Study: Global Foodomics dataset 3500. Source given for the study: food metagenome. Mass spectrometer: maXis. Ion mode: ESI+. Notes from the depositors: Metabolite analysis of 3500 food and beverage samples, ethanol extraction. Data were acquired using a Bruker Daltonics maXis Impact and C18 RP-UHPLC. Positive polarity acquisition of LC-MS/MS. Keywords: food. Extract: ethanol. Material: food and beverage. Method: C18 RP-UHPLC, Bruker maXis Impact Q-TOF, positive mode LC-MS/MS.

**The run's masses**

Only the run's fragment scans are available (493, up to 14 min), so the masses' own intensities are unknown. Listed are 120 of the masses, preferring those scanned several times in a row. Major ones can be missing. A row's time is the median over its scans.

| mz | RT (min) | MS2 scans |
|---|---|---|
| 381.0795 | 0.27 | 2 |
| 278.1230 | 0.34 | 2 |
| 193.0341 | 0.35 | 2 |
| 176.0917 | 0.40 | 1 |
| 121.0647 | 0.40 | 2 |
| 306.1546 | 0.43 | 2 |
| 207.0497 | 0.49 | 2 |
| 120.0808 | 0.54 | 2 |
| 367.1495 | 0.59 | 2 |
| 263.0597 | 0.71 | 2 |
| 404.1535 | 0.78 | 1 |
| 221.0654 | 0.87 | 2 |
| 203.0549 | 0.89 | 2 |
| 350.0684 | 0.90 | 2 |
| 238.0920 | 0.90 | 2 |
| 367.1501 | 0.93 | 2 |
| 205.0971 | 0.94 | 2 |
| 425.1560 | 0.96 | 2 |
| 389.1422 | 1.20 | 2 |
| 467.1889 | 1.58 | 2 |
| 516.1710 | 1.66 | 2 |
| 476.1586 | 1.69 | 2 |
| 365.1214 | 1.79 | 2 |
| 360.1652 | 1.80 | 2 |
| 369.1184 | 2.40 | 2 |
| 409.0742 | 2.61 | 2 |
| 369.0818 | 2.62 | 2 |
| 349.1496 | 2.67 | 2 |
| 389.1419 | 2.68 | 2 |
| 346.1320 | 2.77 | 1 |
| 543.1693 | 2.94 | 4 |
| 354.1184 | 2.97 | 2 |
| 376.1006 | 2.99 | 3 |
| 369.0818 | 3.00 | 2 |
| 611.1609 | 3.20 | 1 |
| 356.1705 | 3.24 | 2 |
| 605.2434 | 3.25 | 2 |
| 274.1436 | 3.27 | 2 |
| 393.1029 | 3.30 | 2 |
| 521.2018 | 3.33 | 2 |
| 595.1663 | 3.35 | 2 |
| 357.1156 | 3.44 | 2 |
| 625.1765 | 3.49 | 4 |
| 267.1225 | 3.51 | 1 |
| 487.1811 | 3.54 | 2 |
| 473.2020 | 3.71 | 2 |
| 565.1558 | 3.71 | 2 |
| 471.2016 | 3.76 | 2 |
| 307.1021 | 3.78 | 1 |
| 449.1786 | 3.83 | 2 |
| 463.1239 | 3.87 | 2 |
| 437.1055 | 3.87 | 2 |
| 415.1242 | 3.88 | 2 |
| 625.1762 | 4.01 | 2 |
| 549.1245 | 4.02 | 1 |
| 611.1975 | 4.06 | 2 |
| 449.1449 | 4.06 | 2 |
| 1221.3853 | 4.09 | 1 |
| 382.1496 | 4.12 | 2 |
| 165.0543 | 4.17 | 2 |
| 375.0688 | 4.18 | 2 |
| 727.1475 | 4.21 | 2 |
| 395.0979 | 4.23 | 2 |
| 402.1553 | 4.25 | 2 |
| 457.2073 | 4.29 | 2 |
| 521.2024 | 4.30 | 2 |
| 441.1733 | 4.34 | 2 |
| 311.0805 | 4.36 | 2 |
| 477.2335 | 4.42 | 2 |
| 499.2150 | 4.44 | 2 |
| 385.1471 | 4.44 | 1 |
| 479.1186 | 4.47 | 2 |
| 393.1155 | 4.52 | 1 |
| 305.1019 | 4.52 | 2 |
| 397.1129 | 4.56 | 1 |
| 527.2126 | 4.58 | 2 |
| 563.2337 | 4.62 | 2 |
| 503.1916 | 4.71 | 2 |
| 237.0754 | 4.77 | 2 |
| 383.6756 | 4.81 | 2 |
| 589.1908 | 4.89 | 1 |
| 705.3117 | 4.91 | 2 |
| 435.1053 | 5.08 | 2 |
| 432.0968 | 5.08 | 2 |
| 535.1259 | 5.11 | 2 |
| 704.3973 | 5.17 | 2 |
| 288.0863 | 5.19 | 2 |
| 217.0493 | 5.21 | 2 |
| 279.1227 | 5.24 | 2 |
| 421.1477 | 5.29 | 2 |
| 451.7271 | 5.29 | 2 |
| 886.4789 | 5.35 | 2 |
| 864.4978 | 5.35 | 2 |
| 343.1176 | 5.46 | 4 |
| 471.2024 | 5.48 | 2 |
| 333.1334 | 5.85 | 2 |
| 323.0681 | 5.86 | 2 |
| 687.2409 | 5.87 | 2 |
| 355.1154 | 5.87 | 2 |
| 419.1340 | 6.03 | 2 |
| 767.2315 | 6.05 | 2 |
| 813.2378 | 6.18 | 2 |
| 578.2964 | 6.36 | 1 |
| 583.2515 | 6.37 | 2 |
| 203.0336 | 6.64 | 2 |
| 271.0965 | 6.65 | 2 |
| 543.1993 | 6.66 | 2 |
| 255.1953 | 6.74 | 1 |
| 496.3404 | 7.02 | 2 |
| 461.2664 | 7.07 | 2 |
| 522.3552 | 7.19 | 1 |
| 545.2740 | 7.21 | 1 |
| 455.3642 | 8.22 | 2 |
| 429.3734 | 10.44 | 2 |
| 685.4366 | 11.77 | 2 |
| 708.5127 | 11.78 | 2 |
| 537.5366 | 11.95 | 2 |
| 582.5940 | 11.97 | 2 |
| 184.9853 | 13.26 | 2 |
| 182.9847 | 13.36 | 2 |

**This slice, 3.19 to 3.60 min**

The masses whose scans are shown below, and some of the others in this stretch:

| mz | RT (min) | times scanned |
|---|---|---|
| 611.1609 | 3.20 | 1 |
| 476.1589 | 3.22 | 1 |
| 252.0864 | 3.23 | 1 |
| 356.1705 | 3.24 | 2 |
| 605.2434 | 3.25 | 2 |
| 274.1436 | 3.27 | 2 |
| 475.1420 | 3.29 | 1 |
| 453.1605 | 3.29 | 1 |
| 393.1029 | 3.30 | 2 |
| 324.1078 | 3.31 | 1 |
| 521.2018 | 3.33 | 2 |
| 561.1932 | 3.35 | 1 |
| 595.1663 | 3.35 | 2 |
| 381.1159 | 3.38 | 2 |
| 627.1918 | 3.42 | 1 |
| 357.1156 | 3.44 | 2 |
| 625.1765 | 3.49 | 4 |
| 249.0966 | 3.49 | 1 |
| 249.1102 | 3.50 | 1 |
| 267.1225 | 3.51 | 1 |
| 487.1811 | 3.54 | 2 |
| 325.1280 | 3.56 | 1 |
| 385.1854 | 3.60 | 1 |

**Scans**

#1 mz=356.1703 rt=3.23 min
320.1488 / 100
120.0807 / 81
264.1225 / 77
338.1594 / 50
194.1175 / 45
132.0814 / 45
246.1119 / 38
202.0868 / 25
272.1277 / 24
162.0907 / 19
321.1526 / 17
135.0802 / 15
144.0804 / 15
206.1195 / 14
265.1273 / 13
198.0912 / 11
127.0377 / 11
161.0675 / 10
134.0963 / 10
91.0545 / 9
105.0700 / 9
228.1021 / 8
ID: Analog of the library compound (O=CC(NC(Cc1ccccc1)C(=O)O)C(O)C(O)C(O)CO); mass difference +28.0313, +C2H4. Ion C17H26NO7+, neutral C17H25NO7. Treat the relationship as a lead only.

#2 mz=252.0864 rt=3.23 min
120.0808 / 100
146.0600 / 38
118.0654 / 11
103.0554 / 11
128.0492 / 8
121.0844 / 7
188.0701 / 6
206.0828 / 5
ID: Peaks explained: 188.0701 C11H10NO2+, 146.0600 C9H8NO+, 128.0492 C9H6N+, 120.0808 C8H10N+, 118.0654 C8H8N+. Tentatively n-carboxyacetyl-d-phenylalanine, O=C(O)CC(=O)NC(Cc1ccccc1)C(=O)O (C12H13NO5, [M+H]+).
Ranked candidates for C12H13NO5 [M+H]+: n-carboxyacetyl-d-phenylalanine, O=C(O)CC(=O)NC(Cc1ccccc1)C(=O)O (52%); other (48%)

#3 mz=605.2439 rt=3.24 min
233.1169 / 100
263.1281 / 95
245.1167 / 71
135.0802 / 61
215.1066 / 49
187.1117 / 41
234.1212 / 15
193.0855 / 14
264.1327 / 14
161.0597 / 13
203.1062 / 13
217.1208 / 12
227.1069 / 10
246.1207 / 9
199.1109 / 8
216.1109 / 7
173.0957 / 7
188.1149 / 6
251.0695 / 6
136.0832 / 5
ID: The ion is C27H41O15+.

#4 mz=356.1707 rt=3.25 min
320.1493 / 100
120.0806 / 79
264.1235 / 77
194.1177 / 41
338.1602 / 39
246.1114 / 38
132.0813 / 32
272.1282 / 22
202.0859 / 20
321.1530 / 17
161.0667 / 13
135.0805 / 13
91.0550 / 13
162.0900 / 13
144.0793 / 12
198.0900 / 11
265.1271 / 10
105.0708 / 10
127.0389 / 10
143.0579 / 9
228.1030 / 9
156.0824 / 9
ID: Fragments: 338.1602 C17H24NO6+, 320.1493 C17H22NO5+, 264.1235 C14H18NO4+, 246.1114 C14H16NO3+, 194.1177 C11H16NO2+, 120.0806 C8H10N+. Level 3: related to the [M+H]+ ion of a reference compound, O=CC(NC(Cc1ccccc1)C(=O)O)C(O)C(O)C(O)CO, with +C2H4 (+28.0313 Da). Ion C17H26NO7+, neutral C17H25NO7. The link is tentative.

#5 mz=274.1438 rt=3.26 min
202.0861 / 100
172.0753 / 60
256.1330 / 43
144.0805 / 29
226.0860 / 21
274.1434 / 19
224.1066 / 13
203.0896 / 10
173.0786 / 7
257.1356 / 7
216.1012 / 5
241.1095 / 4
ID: C16H20NO3+; most likely C16H19NO3 as [M+H]+. No structure assigned. Likely class: Quinolines and derivatives.
Ranked candidates: COc1c(CC2OC2(C)C)c(=O)n(C)c2ccccc12 as [M+H]+ (14%); Edulinine, COc1c(CC(O)C(C)(C)O)c(=O)n(C)c2ccccc12 as [M+H-H2O]+ (11%); Orijanone, COc1c(CC(=O)C(C)C)c(=O)n(C)c2ccccc12 as [M+H]+ (11%); COc1c2c(nc3c(C)cccc13)OC(C(C)(C)O)C2 as [M+H]+ (in silico) (6%); other (58%)

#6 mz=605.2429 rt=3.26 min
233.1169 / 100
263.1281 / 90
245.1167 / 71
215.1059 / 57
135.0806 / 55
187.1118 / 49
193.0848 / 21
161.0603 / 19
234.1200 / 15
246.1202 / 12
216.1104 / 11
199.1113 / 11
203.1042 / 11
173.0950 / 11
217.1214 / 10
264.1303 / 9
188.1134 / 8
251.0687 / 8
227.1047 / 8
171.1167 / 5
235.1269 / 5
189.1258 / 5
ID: C27H41O15+; most likely C27H40O15 as [M+H]+. No structure assigned.

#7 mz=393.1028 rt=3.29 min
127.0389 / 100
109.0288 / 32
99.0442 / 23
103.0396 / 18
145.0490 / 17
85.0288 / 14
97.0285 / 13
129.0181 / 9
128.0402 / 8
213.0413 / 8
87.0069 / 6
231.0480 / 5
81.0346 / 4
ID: Fragments: 127.0389 C6H7O3+, 109.0288 C6H5O2+, 99.0442 C5H7O2+. The ion is C15H21O12+.

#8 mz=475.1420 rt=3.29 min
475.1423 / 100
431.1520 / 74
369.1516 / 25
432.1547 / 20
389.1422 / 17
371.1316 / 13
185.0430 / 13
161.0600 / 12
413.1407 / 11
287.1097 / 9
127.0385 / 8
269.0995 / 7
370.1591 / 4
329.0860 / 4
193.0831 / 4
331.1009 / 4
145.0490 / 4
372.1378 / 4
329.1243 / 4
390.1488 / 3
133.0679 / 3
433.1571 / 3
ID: Fragment formulas: 431.1520 C17H28NaO11+, 413.1407 C17H26NaO10+, 369.1516 C16H26NaO8+, 287.1097 C11H20NaO7+, 161.0600 C10H9O2+, 127.0385 C6H7O3+. C18H28NaO13+; most likely C18H28O13 as [M+Na]+. No structure assigned.

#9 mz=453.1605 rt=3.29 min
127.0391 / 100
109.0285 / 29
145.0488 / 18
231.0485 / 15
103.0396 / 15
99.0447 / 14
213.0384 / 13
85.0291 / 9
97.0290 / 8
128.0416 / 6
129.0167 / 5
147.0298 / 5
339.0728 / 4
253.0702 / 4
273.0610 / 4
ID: Appears at about the same time as scan 8, and the two masses fit one molecule, C18H28O13, as [M+Na]+ there and [M+H]+ here. That would make the ion C18H29O13+.

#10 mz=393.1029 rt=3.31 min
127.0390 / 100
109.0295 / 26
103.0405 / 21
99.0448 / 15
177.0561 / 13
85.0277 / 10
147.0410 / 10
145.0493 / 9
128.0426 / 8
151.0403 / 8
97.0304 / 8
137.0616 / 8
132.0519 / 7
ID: Ion formula probably C15H21O12+. This scan alone may not settle the call.

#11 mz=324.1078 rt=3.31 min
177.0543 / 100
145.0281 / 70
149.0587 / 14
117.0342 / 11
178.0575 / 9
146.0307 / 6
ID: Assigned product ions: 177.0543 C10H9O3+, 149.0587 C9H9O2+, 145.0281 C9H5O2+, 117.0342 C8H5O+. The ion is C15H18NO7+.

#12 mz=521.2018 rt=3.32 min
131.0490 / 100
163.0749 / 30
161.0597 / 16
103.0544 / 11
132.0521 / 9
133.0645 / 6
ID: The ion is C26H33O11+.

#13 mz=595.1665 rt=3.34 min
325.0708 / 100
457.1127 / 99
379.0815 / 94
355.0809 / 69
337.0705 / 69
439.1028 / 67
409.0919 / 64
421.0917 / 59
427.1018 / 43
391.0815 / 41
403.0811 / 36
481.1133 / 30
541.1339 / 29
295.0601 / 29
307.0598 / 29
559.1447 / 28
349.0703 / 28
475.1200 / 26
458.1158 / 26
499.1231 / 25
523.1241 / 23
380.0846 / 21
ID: [M+H]+, C27H30O15, O=c1cc(-c2ccc(O)cc2)oc2c(C3OC(CO)C(O)C(O)C3O)c(O)c(C3OC(CO)C(O)C(O)C3O)c(O)c12, Vicenin 2 [level 2] The spectrum does not separate it from 5,7-dihydroxy-3-(4-hydroxyphenyl)-6,8-bis[3,4,5-trihydroxy-6-(hydroxymethyl)oxan-2-yl]chromen-4-one (O=c1c(-c2ccc(O)cc2)coc2c(C3OC(CO)C(O)C(O)C3O)c(O)c(C3OC(CO)C(O)C(O)C3O)c(O)c12).

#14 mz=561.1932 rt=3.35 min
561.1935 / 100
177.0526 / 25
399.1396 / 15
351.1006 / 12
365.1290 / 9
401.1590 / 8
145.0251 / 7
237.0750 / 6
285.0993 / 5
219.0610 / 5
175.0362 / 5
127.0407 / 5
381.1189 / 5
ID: [M+Na]+ of C26H34O12; a weak lead is Citrusin A, COc1cc(C=CCO)ccc1OC(CO)C(O)c1ccc(OC2OC(CO)C(O)C(O)C2O)c(OC)c1 or something close to it. This scan alone may not settle the call.
Ranked candidates for C26H34O12 [M+Na]+: Citrusin A, COc1cc(C=CCO)ccc1OC(CO)C(O)c1ccc(OC2OC(CO)C(O)C(O)C2O)c(OC)c1 (40%); COc1cc(C(O)C(COC2OC(CO)C(O)C(O)C2O)Oc2ccc(C=CCO)cc2OC)ccc1O (4%); COc1ccc(C=CCO)cc1OC(CO)C(O)c1ccc(OC2OC(CO)C(O)C(O)C2O)c(OC)c1 (3%); other (53%)

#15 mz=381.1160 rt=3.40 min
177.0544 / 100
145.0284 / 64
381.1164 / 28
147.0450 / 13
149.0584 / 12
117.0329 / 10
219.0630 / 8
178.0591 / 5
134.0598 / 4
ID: The ion is C18H21O9+.

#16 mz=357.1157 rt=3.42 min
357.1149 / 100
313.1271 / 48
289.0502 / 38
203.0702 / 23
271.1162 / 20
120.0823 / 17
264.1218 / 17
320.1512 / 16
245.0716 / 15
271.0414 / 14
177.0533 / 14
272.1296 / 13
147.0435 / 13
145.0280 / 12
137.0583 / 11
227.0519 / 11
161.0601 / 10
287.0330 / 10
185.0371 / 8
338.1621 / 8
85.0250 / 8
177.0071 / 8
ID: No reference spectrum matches. No confident formula. Losses from the precursor: C3H2O3 to 271.1162, C6H12O6 to 177.0533.

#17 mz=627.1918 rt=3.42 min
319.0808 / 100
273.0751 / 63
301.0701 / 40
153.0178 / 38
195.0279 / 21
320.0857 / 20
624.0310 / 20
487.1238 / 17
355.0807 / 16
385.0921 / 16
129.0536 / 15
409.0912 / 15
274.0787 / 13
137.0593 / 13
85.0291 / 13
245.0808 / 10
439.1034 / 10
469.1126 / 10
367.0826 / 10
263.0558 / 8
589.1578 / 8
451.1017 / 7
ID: C28H35O16+; most likely C28H34O16 as [M+H]+. No structure assigned.
Ranked candidates for C28H34O16 [M+H]+: COc1ccc(C2Oc3cc(OC4OC(CO)C(O)C(O)C4OC4OC(C)C(O)C(O)C4O)cc(O)c3C(=O)C2O)cc1O (8%); COc1cc(C2Oc3cc(O)cc(O)c3C(=O)C2OC2OC(COC3OC(C)C(O)C(O)C3O)C(O)C(O)C2O)ccc1O (3%); other (89%)

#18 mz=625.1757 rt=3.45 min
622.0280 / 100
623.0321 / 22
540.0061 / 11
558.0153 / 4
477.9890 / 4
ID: The ion is C28H33O16+. Some main peaks are unassigned, so the spectrum may be mixed.

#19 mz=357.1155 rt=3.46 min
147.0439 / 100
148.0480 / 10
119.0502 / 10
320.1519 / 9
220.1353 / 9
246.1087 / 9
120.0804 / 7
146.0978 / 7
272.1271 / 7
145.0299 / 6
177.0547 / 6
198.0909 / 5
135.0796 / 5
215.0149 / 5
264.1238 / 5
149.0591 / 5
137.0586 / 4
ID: Ion formula probably C14H22NaO9+. This scan alone may not settle the call.

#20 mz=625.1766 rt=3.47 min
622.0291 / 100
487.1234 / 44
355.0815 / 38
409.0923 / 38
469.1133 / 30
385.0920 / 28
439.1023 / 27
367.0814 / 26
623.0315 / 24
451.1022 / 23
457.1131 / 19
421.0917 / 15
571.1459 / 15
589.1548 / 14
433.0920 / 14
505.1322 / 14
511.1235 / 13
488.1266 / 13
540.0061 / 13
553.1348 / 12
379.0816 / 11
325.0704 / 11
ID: The ion is C28H33O16+. Some main peaks are unassigned, so the spectrum may be mixed.

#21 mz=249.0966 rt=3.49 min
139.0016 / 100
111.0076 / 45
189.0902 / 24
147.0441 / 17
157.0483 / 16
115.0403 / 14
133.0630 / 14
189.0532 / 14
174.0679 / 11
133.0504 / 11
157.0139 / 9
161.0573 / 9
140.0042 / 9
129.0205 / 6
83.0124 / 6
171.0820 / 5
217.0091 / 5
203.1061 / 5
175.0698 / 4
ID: The ion is C10H17O7+. This scan alone may not settle the call. Some main peaks are unassigned, so the spectrum may be mixed.

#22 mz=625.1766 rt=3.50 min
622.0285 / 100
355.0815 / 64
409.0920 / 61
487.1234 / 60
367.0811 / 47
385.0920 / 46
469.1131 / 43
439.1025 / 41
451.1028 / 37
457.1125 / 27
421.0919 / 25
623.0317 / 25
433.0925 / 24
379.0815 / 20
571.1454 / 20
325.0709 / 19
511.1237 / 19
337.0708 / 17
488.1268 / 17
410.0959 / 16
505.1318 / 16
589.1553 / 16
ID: Fragment formulas: 487.1234 C24H23O11+, 385.0920 C20H17O8+, 367.0811 C20H15O7+, 355.0815 C19H15O7+. The ion is C28H33O16+.

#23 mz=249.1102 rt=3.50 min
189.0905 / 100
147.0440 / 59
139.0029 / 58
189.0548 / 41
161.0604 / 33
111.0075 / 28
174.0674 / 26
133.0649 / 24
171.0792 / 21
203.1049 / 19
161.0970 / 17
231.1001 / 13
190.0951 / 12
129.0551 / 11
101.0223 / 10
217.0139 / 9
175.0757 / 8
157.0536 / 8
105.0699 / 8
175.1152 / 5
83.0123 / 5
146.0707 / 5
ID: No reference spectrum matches. No confident formula. Losses from the precursor: H2O to 231.1001, CH2O2 to 203.1049. By mass alone: 129.0551 C6H9O3+, 111.0075 C5H3O3+, 105.0699 C8H9+, 83.0123 C4H3O2+.

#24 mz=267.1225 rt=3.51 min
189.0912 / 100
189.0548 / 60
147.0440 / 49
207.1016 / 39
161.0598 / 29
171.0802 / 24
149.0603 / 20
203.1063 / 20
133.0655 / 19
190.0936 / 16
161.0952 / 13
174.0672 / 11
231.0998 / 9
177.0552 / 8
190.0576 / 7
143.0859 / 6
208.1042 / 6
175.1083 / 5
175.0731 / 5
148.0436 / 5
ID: C14H19O5+; most likely C14H18O5 as [M+H]+. No structure assigned.
Ranked candidates for C14H18O5 [M+H]+: CC(C)(O)C1Cc2c(ccc(CCC(=O)O)c2O)O1 (26%); CC(C)(O)C1Cc2ccc(CCC(=O)O)c(O)c2O1 (20%); CC(C)(O)C1Cc2cc(CCC(=O)O)c(O)cc2O1 (in silico) (4%); CC1(C)Oc2cc(O)c(CCC(=O)O)cc2CC1O (4%); other (46%)

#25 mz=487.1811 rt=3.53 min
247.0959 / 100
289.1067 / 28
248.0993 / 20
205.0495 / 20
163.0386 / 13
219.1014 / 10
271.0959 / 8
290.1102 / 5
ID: C22H31O12+; most likely C22H30O12 as [M+H]+. No structure assigned.
Ranked candidates for C22H30O12 [M+H]+: CC(C)(O)CC(O)Oc1c(CCC(=O)O)c(OC2OC(CO)C(O)C(O)C2O)cc2occc12 (12%); CC(C)(O)C(O)COc1c(OC2OC(CO)C(O)C(O)C2O)c(CCC(=O)O)cc2ccoc12 (in silico) (6%); other (82%)

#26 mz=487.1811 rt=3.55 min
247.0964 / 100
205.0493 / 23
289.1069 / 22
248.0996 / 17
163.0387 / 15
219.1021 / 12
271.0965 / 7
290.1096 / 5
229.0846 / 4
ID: C22H31O12+; most likely C22H30O12 as [M+H]+. No structure assigned.
Ranked candidates for C22H30O12 [M+H]+: CC(C)(O)CC(O)Oc1c(CCC(=O)O)c(OC2OC(CO)C(O)C(O)C2O)cc2occc12 (12%); CC(C)(O)C(O)COc1c(OC2OC(CO)C(O)C(O)C2O)c(CCC(=O)O)cc2ccoc12 (in silico) (6%); other (82%)

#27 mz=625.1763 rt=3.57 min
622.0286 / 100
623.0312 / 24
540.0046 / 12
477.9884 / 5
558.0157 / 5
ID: The ion is C28H33O16+. Some main peaks are unassigned, so the spectrum may be mixed.

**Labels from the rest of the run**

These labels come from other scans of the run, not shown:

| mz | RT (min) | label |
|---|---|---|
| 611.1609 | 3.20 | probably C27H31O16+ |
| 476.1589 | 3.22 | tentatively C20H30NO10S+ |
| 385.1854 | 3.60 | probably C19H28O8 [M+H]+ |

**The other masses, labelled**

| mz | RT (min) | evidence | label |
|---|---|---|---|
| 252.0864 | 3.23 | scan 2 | tentatively n-carboxyacetyl-d-phenylalanine, C12H13NO5 [M+H]+ |
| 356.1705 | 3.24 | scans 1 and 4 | probably C17H25NO7 [M+H]+ |
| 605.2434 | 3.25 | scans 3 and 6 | probably C27H40O15 [M+H]+ |
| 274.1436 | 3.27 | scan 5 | probably C16H19NO3 [M+H]+ |
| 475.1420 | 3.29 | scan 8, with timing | probably [M+Na]+ of the molecule that gives 453.1605 (C18H28O13) |
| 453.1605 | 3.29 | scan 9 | probably C18H28O13 [M+H]+ |
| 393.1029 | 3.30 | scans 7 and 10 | C15H21O12+ |
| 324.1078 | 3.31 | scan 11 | C15H18NO7+ |
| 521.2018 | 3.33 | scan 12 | C26H33O11+ |
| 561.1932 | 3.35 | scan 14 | tentatively Citrusin A or an isomer, C26H34O12 [M+Na]+ |
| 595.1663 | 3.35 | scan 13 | putatively Vicenin 2 or an isomer, C27H30O15 [M+H]+ |
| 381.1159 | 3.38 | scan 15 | C18H21O9+ |
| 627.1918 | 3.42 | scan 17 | probably C28H34O16 [M+H]+ |
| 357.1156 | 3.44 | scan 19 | tentatively C14H22NaO9+ |
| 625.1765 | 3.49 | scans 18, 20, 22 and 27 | probably C28H33O16+ (the spectrum may be mixed) |
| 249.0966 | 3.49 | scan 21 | probably C10H17O7+ (the spectrum may be mixed) |
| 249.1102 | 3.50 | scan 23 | unassigned |
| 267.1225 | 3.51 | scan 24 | probably C14H18O5 [M+H]+ |
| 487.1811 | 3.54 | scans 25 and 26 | probably C22H30O12 [M+H]+ |
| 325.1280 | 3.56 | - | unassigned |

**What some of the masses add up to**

- At 3.29 min, 2 masses probably come from one molecule, C18H28O13: 453.1605 [M+H]+ and 475.1420 [M+Na]+.